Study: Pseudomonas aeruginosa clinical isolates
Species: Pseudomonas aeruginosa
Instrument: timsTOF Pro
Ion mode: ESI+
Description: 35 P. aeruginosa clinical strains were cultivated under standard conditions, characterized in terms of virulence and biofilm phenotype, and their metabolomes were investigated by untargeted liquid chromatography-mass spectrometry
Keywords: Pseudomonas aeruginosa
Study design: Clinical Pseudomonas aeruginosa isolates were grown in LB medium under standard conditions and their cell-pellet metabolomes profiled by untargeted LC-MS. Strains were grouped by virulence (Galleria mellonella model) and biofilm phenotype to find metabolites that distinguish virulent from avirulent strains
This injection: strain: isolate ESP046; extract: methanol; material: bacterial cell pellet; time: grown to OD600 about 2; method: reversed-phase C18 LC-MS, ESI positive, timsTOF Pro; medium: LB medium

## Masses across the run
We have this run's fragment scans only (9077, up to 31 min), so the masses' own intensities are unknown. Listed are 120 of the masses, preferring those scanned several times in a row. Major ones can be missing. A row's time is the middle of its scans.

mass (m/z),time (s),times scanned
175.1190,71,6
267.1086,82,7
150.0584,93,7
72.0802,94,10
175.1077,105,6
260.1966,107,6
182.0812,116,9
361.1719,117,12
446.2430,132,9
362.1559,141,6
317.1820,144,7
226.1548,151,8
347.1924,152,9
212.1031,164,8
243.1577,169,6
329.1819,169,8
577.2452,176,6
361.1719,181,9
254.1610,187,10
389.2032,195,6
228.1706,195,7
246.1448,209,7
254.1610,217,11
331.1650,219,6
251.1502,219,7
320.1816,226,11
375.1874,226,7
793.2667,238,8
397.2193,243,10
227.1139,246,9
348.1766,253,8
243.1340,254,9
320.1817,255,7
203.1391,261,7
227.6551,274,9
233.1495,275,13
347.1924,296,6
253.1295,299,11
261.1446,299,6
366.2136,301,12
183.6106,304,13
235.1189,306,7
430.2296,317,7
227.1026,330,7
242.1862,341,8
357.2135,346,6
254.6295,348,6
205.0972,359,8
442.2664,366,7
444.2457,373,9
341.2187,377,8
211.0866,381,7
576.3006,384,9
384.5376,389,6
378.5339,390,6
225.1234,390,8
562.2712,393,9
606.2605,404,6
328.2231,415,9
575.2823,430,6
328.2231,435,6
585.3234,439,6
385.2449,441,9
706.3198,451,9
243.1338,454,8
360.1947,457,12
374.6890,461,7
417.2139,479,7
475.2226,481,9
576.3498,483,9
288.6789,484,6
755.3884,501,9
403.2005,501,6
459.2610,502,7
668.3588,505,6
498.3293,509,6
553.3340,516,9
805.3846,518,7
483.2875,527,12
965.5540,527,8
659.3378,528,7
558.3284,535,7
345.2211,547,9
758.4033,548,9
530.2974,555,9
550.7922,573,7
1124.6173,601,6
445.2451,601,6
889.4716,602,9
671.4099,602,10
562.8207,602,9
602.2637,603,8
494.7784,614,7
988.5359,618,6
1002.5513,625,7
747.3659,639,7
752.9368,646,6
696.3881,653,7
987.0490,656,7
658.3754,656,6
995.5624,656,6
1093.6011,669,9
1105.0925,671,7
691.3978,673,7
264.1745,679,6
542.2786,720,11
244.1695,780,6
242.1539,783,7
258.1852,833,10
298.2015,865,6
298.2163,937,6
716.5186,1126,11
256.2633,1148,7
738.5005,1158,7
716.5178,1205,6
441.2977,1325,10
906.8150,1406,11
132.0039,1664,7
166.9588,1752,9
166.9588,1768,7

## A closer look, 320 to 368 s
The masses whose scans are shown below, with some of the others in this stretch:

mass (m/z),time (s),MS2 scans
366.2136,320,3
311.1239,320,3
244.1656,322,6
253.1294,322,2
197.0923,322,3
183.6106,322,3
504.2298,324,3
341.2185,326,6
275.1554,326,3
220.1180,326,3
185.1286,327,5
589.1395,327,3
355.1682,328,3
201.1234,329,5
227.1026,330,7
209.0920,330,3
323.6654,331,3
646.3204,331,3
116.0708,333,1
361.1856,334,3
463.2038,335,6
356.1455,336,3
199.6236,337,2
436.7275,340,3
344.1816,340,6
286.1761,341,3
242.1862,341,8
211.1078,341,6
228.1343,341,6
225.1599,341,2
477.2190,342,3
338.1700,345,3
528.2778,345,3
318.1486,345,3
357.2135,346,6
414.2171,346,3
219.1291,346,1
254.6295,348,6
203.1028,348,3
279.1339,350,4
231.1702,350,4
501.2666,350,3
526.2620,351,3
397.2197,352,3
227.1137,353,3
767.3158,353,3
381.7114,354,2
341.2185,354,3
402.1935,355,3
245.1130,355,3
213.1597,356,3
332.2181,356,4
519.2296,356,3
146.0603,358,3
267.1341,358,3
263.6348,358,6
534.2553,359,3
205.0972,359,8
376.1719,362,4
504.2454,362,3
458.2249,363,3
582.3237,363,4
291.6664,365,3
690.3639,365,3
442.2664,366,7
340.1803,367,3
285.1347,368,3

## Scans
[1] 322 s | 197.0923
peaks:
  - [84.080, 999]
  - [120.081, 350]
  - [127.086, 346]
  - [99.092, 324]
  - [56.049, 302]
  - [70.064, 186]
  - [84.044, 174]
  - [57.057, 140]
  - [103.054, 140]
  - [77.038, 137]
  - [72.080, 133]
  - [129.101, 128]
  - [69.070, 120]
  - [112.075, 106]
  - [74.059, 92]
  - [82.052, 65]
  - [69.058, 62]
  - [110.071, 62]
Ion C9H13N2O3+, likely [M+H]+ of C9H12N2O3; structure open. This scan alone may not settle the call.
Peak formulas, by exact mass:
- 56.049 C3H6N+
- 69.070 C5H9+
- 72.080 C4H10N+
- 77.038 C6H5+
- 84.044 C4H6NO+
- 99.092 C5H11N2+
- 103.054 C8H7+
- 120.081 C8H10N+

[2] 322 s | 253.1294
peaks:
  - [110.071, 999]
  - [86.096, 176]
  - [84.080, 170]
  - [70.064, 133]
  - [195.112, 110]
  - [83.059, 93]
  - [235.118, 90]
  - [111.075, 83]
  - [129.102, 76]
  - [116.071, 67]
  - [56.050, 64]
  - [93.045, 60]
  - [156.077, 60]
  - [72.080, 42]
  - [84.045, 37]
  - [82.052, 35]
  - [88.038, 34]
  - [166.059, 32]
Tentatively Histidylproline, NC(Cc1c[nH]cn1)C(=O)N1CCCC1C(=O)O or a related isomer (C11H16N4O3, [M+H]+). Class: Carboxylic acids and derivatives.
Peak formulas, by exact mass:
- 56.050 C3H6N+
- 70.064 C4H8N+
- 72.080 C4H10N+
- 84.080 C5H10N+
- 86.096 C5H12N+
- 93.045 C5H5N2+
- 110.071 C5H8N3+
- 116.071 C5H10NO2+
- 129.102 C6H13N2O+
- 156.077 C6H10N3O2+
- 195.112 C10H15N2O2+
Candidates for C11H16N4O3 [M+H]+, with the chance of each:
- Histidylproline, NC(Cc1c[nH]cn1)C(=O)N1CCCC1C(=O)O (0.45)
- Pro-His, O=C(O)C(Cc1cnc[nH]1)NC(=O)C1CCCN1 (0.05)
- other (0.50)

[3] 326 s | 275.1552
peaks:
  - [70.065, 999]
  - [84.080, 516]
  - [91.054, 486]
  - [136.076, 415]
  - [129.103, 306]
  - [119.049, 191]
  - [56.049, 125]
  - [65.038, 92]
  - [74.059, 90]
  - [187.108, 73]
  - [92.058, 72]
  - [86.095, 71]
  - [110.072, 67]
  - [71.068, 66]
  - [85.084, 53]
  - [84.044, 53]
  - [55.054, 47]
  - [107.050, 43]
Small ions: 129.103 C6H13N2O+, 110.072 C5H8N3+, 91.054 C7H7+, 84.080 C5H10N+, 84.044 C4H6NO+, 70.065 C4H8N+. Often a marker: 91.054 (benzyl or tropylium), 84.080 (lysine or pipecolate immonium), 70.065 (proline immonium); isomers are possible. Formula candidates: C19H19N2+, score 0.10.

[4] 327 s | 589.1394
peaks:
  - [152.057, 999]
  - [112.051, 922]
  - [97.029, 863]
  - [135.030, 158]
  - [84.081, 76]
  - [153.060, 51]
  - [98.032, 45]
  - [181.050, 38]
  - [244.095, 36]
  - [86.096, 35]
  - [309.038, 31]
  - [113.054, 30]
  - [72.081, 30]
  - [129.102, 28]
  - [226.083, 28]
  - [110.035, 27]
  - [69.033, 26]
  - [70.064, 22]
Tentatively Nc1ccn(C2OC(COP(=O)(O)OC3C(CO)OC(n4cnc5c(=O)[nH]c(N)nc54)C3O)C(O)C2O)c(=O)n1 or a related isomer (C19H25N8O12P, [M+H]+). Class: Pyrimidine nucleotides.
Peak formulas, by exact mass:
- 84.081 C5H10N+
- 97.029 C5H5O2+
- 112.051 C4H6N3O+
- 135.030 C5H3N4O+
- 152.057 C5H6N5O+
Candidates for C19H25N8O12P [M+H]+, with the chance of each:
- Nc1ccn(C2OC(COP(=O)(O)OC3C(CO)OC(n4cnc5c(=O)[nH]c(N)nc54)C3O)C(O)C2O)c(=O)n1 (0.16)
- Nc1ccn(C2OC(CO)C(OP(=O)(O)OCC3OC(n4cnc5c(=O)[nH]c(N)nc54)C(O)C3O)C2O)c(=O)n1 (0.06)
- N=c1ccn(C2OC(CO)C(O)C2OP(=O)(O)OCC2OC(n3cnc4c(O)nc(=N)[nH]c43)C(O)C2O)c(O)n1 (0.03)
- other (0.75)

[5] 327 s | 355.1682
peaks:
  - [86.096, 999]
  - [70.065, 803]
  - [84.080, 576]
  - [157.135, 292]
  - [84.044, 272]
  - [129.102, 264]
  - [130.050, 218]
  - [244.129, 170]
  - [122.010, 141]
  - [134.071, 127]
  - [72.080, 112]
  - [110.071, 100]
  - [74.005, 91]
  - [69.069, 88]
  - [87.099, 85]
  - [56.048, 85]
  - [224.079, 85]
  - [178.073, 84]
Small ions: 134.071 C7H8N3+, 130.050 C5H8NO3+, 129.102 C6H13N2O+, 110.071 C5H8N3+, 86.096 C5H12N+, 84.080 C5H10N+, 70.065 C4H8N+, 69.069 C5H9+. Often a marker: 86.096 (leucine or isoleucine immonium), 84.080 (lysine or pipecolate immonium), 70.065 (proline immonium); isomers are possible. Formula candidates: C17H27N2O4S+, score 0.14.

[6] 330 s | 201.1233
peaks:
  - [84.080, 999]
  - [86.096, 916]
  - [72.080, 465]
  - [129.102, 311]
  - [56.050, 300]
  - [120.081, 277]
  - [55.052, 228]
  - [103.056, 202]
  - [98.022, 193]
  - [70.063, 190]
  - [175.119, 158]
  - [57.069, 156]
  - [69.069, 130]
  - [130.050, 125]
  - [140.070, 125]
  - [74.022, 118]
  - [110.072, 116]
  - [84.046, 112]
Ion C9H17N2O3+, likely [M+H]+ of C9H16N2O3; structure open.
Peak formulas, by exact mass:
- 56.050 C3H6N+
- 57.069 C4H9+
- 69.069 C5H9+
- 72.080 C4H10N+
- 84.080 C5H10N+
- 86.096 C5H12N+
- 120.081 C8H10N+
- 129.102 C6H13N2O+
- 130.050 C5H8NO3+

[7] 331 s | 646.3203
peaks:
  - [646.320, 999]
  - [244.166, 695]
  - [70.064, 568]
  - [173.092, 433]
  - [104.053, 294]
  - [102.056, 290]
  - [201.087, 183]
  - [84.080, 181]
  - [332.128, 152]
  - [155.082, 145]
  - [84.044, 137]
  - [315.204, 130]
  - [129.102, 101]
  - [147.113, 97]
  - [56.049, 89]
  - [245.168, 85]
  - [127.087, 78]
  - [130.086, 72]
Tentatively CSCCC(NC(=O)C(C)NC(=O)C(N)CCC(=O)O)C(=O)NC(C)C(=O)N1CCCC1C(=O)NC(CCCCN)C(=O)O or a related isomer (C27H47N7O9S, [M+H]+). Class: Polypeptides.
Peak formulas, by exact mass:
- 56.049 C3H6N+
- 70.064 C4H8N+
- 84.044 C4H6NO+
- 84.080 C5H10N+
- 102.056 C4H8NO2+
- 104.053 C4H10NS+
- 127.087 C6H11N2O+
- 129.102 C6H13N2O+
- 130.086 C6H12NO2+
- 147.113 C6H15N2O2+
- 155.082 C7H11N2O2+
- 173.092 C7H13N2O3+
- 201.087 C8H13N2O4+
- 244.166 C11H22N3O3+
- 646.320 C27H48N7O9S+ (precursor)

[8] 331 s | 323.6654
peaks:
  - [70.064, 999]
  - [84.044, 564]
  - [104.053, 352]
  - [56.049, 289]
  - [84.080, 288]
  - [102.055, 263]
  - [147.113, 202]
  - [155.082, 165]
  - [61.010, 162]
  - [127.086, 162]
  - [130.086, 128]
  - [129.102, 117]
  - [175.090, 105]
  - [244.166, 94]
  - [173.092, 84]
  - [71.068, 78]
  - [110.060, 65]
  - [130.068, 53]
Small ions: 110.060 C6H8NO+, 102.055 C4H8NO2+, 84.080 C5H10N+, 84.044 C4H6NO+. Often a marker: 84.080 (lysine or pipecolate immonium), 84.044 (glutamate or glutamine fragment); isomers are possible.

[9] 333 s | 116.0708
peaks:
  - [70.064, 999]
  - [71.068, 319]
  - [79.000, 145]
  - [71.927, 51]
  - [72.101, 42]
Ion formula C5H10NO2+; adduct and structure open. Possibly formed in the source.

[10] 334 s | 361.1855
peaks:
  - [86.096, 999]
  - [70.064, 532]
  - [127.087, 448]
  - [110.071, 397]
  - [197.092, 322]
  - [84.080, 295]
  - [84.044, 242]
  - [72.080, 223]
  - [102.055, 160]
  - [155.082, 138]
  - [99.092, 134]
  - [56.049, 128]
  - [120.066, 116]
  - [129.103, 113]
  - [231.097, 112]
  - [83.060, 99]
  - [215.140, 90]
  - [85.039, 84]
Small ions: 155.082 C7H11N2O2+, 129.103 C6H13N2O+, 127.087 C6H11N2O+, 120.066 C4H10NO3+, 110.071 C5H8N3+, 102.055 C4H8NO2+, 99.092 C5H11N2+, 86.096 C5H12N+, 85.039 C3H5N2O+, 84.080 C5H10N+, 83.060 C4H7N2+, 72.080 C4H10N+, 56.049 C3H6N+. Often a marker: 110.071 (histidine immonium), 86.096 (leucine or isoleucine immonium), 84.080 (lysine or pipecolate immonium); isomers are possible.

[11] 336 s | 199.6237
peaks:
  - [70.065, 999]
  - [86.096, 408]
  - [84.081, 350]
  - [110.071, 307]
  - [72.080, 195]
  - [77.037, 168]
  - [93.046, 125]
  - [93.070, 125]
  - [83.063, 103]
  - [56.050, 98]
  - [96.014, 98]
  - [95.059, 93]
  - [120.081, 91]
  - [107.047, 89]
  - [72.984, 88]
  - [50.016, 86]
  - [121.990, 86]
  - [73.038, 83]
Unassigned.

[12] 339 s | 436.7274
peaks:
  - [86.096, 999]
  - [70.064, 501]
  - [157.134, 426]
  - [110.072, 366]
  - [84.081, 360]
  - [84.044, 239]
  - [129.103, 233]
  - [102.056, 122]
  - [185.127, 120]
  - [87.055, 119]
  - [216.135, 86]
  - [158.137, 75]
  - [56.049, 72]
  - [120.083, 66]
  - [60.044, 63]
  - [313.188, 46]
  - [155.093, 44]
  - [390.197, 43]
Small ions: 157.134 C8H17N2O+, 87.055 C3H7N2O+, 86.096 C5H12N+, 84.081 C5H10N+, 84.044 C4H6NO+, 60.044 C2H6NO+. Often a marker: 86.096 (leucine or isoleucine immonium), 84.081 (lysine or pipecolate immonium), 84.044 (glutamate or glutamine fragment); isomers are possible.

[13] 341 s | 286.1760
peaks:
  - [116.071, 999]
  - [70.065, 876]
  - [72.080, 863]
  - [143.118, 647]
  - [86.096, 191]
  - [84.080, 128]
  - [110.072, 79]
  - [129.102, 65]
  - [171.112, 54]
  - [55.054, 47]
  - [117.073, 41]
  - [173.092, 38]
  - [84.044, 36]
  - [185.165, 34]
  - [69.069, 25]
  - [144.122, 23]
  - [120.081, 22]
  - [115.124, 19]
Tentatively Ala-Val-Pro, CC(N)C(=O)NC(C(=O)N1CCCC1C(=O)O)C(C)C or a related isomer (C13H23N3O4, [M+H]+). Class: Carboxylic acids and derivatives.
Peak formulas, by exact mass:
- 55.054 C4H7+
- 70.065 C4H8N+
- 72.080 C4H10N+
- 84.080 C5H10N+
- 86.096 C5H12N+
- 110.072 C5H8N3+
- 116.071 C5H10NO2+
- 129.102 C6H13N2O+
- 143.118 C7H15N2O+
- 171.112 C8H15N2O2+

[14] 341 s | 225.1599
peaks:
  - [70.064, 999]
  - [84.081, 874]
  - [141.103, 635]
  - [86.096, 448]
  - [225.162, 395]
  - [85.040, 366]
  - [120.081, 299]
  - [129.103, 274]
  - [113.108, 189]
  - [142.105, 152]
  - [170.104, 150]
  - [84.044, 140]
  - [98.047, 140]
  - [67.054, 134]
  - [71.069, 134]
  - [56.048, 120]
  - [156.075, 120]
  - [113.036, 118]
Tentative composition C12H21N2O2+. This scan alone may not settle the call.
Peak formulas, by exact mass:
- 67.054 C5H7+
- 70.064 C4H8N+
- 84.044 C4H6NO+
- 84.081 C5H10N+
- 85.040 C3H5N2O+
- 86.096 C5H12N+
- 113.036 C4H5N2O2+
- 113.108 C6H13N2+
- 120.081 C8H10N+
- 129.103 C6H13N2O+
- 141.103 C7H13N2O+
- 225.162 C12H21N2O2+ (precursor)

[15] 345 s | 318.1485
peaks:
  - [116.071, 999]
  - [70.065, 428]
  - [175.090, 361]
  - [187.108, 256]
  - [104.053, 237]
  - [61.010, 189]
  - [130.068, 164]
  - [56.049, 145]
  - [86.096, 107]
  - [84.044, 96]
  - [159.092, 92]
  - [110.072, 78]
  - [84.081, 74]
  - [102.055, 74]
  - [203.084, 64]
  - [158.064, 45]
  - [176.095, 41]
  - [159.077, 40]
Tentatively Met-Ala-Pro, CSCCC(N)C(=O)NC(C)C(=O)N1CCCC1C(=O)O or a related isomer (C13H23N3O4S, [M+H]+).
Peak formulas, by exact mass:
- 56.049 C3H6N+
- 61.010 C2H5S+
- 70.065 C4H8N+
- 84.044 C4H6NO+
- 84.081 C5H10N+
- 86.096 C5H12N+
- 102.055 C4H8NO2+
- 104.053 C4H10NS+
- 110.072 C5H8N3+
- 116.071 C5H10NO2+
- 130.068 C6H12NS+
- 158.064 C7H12NOS+
- 159.092 C10H11N2+
- 175.090 C7H15N2OS+
- 187.108 C8H15N2O3+
- 203.084 C8H15N2O2S+

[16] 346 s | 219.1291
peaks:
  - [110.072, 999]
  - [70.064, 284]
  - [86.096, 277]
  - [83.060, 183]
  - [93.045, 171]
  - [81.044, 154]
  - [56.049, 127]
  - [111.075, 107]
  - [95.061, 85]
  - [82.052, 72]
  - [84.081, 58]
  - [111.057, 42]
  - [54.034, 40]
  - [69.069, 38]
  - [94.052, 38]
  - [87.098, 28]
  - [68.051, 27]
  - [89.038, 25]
Small ions: 86.096 C5H12N+, 84.081 C5H10N+, 83.060 C4H7N2+. Often a marker: 86.096 (leucine or isoleucine immonium); isomers are possible.

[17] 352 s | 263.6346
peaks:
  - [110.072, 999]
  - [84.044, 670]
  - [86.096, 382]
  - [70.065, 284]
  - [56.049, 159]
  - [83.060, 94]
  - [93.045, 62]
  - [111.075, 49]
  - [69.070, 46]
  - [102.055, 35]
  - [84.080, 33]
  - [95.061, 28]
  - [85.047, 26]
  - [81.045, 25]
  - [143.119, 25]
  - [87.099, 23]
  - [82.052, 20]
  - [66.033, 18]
Small ions: 56.049 C3H6N+.

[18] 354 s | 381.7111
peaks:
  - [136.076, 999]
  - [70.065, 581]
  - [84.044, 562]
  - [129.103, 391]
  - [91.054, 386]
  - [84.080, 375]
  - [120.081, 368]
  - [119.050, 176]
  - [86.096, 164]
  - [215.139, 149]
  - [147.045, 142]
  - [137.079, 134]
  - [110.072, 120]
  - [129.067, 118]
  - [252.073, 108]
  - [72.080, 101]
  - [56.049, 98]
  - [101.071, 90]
Small ions: 136.076 C8H10NO+, 129.103 C6H13N2O+, 120.081 C8H10N+, 110.072 C5H8N3+, 101.071 C4H9N2O+, 91.054 C7H7+, 86.096 C5H12N+, 84.080 C5H10N+, 84.044 C4H6NO+, 70.065 C4H8N+, 56.049 C3H6N+. Often a marker: 136.076 (tyrosine immonium), 120.081 (phenylalanine immonium), 91.054 (benzyl or tropylium); isomers are possible.

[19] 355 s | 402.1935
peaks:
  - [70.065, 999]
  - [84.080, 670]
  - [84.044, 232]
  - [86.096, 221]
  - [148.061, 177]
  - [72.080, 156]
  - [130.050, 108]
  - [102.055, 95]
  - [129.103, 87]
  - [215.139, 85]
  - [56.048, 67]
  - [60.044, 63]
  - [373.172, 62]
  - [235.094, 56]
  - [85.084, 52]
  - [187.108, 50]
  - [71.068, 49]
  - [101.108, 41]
Small ions: 148.061 C5H10NO4+, 130.050 C5H8NO3+, 129.103 C6H13N2O+, 102.055 C4H8NO2+, 86.096 C5H12N+, 84.080 C5H10N+, 84.044 C4H6NO+, 70.065 C4H8N+. Often a marker: 86.096 (leucine or isoleucine immonium), 84.080 (lysine or pipecolate immonium), 84.044 (glutamate or glutamine fragment); isomers are possible.

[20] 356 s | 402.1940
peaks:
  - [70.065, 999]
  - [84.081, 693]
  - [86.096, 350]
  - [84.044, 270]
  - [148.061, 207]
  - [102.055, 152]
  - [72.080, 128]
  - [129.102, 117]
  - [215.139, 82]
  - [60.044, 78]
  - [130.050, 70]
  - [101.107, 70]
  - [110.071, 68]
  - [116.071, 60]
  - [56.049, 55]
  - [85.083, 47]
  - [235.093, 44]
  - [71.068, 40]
Small ions: 130.050 C5H8NO3+, 129.102 C6H13N2O+, 116.071 C5H10NO2+, 110.071 C5H8N3+, 102.055 C4H8NO2+, 101.107 C5H13N2+, 86.096 C5H12N+, 84.081 C5H10N+, 84.044 C4H6NO+, 72.080 C4H10N+, 70.065 C4H8N+, 56.049 C3H6N+. Often a marker: 86.096 (leucine or isoleucine immonium), 84.081 (lysine or pipecolate immonium), 84.044 (glutamate or glutamine fragment); isomers are possible.

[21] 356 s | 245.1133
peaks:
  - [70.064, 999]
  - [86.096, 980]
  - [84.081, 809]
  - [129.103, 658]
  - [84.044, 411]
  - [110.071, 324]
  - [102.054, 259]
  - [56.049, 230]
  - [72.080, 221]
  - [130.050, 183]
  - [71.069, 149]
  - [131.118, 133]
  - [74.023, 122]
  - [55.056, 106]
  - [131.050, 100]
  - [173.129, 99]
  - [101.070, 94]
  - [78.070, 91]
Ion C10H17N2O5+, likely [M+H]+ of C10H16N2O5; structure open.
Peak formulas, by exact mass:
- 56.049 C3H6N+
- 70.064 C4H8N+
- 72.080 C4H10N+
- 74.023 C2H4NO2+
- 84.044 C4H6NO+
- 84.081 C5H10N+
- 86.096 C5H12N+
- 129.103 C6H13N2O+
- 130.050 C5H8NO3+
- 131.050 C9H7O+
- 131.118 C6H15N2O+
- 173.129 C8H17N2O2+

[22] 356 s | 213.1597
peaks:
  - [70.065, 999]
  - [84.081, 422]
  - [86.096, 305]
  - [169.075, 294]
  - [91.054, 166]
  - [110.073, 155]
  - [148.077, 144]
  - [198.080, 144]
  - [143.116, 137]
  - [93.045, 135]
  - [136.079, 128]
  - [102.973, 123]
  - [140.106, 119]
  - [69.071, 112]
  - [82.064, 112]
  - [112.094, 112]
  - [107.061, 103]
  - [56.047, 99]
Tentative composition C11H21N2O2+.
Peak formulas, by exact mass:
- 70.065 C4H8N+
- 84.081 C5H10N+
- 86.096 C5H12N+
- 91.054 C7H7+
- 93.045 C5H5N2+
- 107.061 C6H7N2+
- 140.106 C8H14NO+

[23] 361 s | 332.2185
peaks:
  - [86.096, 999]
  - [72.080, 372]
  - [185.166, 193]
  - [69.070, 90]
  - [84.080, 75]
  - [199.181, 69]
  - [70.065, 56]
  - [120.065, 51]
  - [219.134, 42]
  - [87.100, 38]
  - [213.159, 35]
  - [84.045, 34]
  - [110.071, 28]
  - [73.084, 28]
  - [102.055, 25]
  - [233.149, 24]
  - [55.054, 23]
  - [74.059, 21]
Ion C15H30N3O5+, likely [M+H]+ of C15H29N3O5; structure open. Class: Polypeptides.
Peak formulas, by exact mass:
- 69.070 C5H9+
- 70.065 C4H8N+
- 72.080 C4H10N+
- 84.080 C5H10N+
- 86.096 C5H12N+
- 120.065 C4H10NO3+
- 185.166 C10H21N2O+
- 199.181 C11H23N2O+
- 219.134 C9H19N2O4+
Candidates for C15H29N3O5 [M+H]+, with the chance of each:
- Ile-Ile-Ser, CCC(C)C(N)C(=O)NC(C(=O)NC(CO)C(=O)O)C(C)CC (0.09)
- Ile-Leu-Ser, CCC(C)C(N)C(=O)NC(CC(C)C)C(=O)NC(CO)C(=O)O (0.08)
- Leu-Ile-Ser, CCC(C)C(NC(=O)C(N)CC(C)C)C(=O)NC(CO)C(=O)O (0.07)
- Leu-Leu-Ser, CC(C)CC(N)C(=O)NC(CC(C)C)C(=O)NC(CO)C(=O)O (0.05)
- other (0.71)

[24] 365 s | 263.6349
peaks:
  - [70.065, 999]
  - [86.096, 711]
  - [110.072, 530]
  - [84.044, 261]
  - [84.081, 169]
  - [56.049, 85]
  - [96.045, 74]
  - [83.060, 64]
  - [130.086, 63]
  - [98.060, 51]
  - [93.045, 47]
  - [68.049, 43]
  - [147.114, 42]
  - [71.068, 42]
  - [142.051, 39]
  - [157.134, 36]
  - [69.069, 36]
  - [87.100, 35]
Small ions: 56.049 C3H6N+.

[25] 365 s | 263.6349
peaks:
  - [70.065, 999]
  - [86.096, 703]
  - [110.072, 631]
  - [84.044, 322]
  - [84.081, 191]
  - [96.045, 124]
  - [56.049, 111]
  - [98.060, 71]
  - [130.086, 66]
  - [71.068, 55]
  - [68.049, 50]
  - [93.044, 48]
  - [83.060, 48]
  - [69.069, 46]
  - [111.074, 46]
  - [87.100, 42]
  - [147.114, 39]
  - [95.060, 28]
Small ions: 56.049 C3H6N+.

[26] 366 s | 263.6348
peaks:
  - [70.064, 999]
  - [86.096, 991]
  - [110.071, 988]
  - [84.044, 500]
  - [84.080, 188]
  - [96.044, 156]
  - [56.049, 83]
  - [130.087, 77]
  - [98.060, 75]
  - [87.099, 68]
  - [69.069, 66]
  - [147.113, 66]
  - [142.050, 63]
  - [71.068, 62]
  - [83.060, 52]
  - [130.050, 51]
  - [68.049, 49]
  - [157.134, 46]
Not annotated.

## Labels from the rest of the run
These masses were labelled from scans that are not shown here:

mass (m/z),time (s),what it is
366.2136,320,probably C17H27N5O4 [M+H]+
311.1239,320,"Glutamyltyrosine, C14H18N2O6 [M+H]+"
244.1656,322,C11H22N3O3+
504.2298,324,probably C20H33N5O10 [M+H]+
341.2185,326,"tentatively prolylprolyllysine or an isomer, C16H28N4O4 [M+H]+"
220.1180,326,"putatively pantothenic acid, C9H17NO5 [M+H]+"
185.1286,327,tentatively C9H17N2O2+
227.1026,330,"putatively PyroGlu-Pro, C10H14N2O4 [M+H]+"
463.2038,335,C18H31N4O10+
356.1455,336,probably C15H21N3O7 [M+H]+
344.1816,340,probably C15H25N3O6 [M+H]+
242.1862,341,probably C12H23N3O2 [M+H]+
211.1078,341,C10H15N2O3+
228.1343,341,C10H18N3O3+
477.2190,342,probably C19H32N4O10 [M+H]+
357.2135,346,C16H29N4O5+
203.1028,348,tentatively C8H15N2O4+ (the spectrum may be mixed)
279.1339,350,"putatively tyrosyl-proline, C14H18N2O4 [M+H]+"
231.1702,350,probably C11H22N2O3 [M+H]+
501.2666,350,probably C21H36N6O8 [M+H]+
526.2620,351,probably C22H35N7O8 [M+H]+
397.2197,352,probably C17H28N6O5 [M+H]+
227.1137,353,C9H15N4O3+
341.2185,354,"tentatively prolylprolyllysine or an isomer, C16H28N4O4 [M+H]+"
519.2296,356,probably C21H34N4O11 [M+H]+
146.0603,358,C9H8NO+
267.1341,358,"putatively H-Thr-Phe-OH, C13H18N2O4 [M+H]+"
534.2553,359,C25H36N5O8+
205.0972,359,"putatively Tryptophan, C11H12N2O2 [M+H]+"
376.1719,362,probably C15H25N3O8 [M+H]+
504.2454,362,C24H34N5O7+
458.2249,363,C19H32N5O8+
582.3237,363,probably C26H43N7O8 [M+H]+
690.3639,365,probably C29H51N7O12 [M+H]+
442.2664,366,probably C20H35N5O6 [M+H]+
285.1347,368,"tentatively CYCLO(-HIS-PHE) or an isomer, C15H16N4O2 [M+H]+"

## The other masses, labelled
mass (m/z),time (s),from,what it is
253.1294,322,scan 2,"tentatively Histidylproline or an isomer, C11H16N4O3 [M+H]+"
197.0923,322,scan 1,probably C9H12N2O3 [M+H]+
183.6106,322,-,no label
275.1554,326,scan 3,no label
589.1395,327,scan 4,"tentatively Nc1ccn(C2OC(COP(=O)(O)OC3C(CO)OC(n4cnc5c(=O)[nH]c(N)nc54)C3O)C(O)C2O)c(=O)n1 or an isomer, C19H25N8O12P [M+H]+"
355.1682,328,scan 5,no label
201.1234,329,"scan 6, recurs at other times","probably C9H16N2O3 [M+H]+ (perhaps background, or a peak's tail)"
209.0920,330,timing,probably [M+H-H2O]+ of the molecule that gives 227.1026 (putatively PyroGlu-Pro)
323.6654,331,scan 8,no label
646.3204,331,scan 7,"tentatively CSCCC(NC(=O)C(C)NC(=O)C(N)CCC(=O)O)C(=O)NC(C)C(=O)N1CCCC1C(=O)NC(CCCCN)C(=O)O or an isomer, C27H47N7O9S [M+H]+"
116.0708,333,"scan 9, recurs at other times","probably C5H10NO2+ (perhaps background, or a peak's tail)"
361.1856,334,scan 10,no label
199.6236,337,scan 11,no label
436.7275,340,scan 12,no label
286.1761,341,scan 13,"tentatively Ala-Val-Pro or an isomer, C13H23N3O4 [M+H]+"
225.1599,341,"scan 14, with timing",probably [M+H-NH3]+ of the molecule that gives 242.1862 (C12H23N3O2)
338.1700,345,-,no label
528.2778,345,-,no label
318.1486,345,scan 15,"tentatively Met-Ala-Pro or an isomer, C13H23N3O4S [M+H]+"
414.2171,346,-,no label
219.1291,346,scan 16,no label
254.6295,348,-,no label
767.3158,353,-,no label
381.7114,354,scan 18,no label
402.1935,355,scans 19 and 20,no label
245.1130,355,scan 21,probably C10H16N2O5 [M+H]+
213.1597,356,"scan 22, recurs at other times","tentatively C11H21N2O2+ (perhaps background, or a peak's tail)"
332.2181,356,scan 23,probably C15H29N3O5 [M+H]+
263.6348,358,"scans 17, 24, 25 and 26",no label
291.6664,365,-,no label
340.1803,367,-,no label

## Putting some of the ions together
- At 330 s, 2 masses probably come from one molecule, putatively PyroGlu-Pro (C10H14N2O4): 227.1026 [M+H]+ and 209.0920 [M+H-H2O]+.
- At 341 s, 2 masses probably come from one molecule, C12H23N3O2: 242.1862 [M+H]+ and 225.1599 [M+H-NH3]+.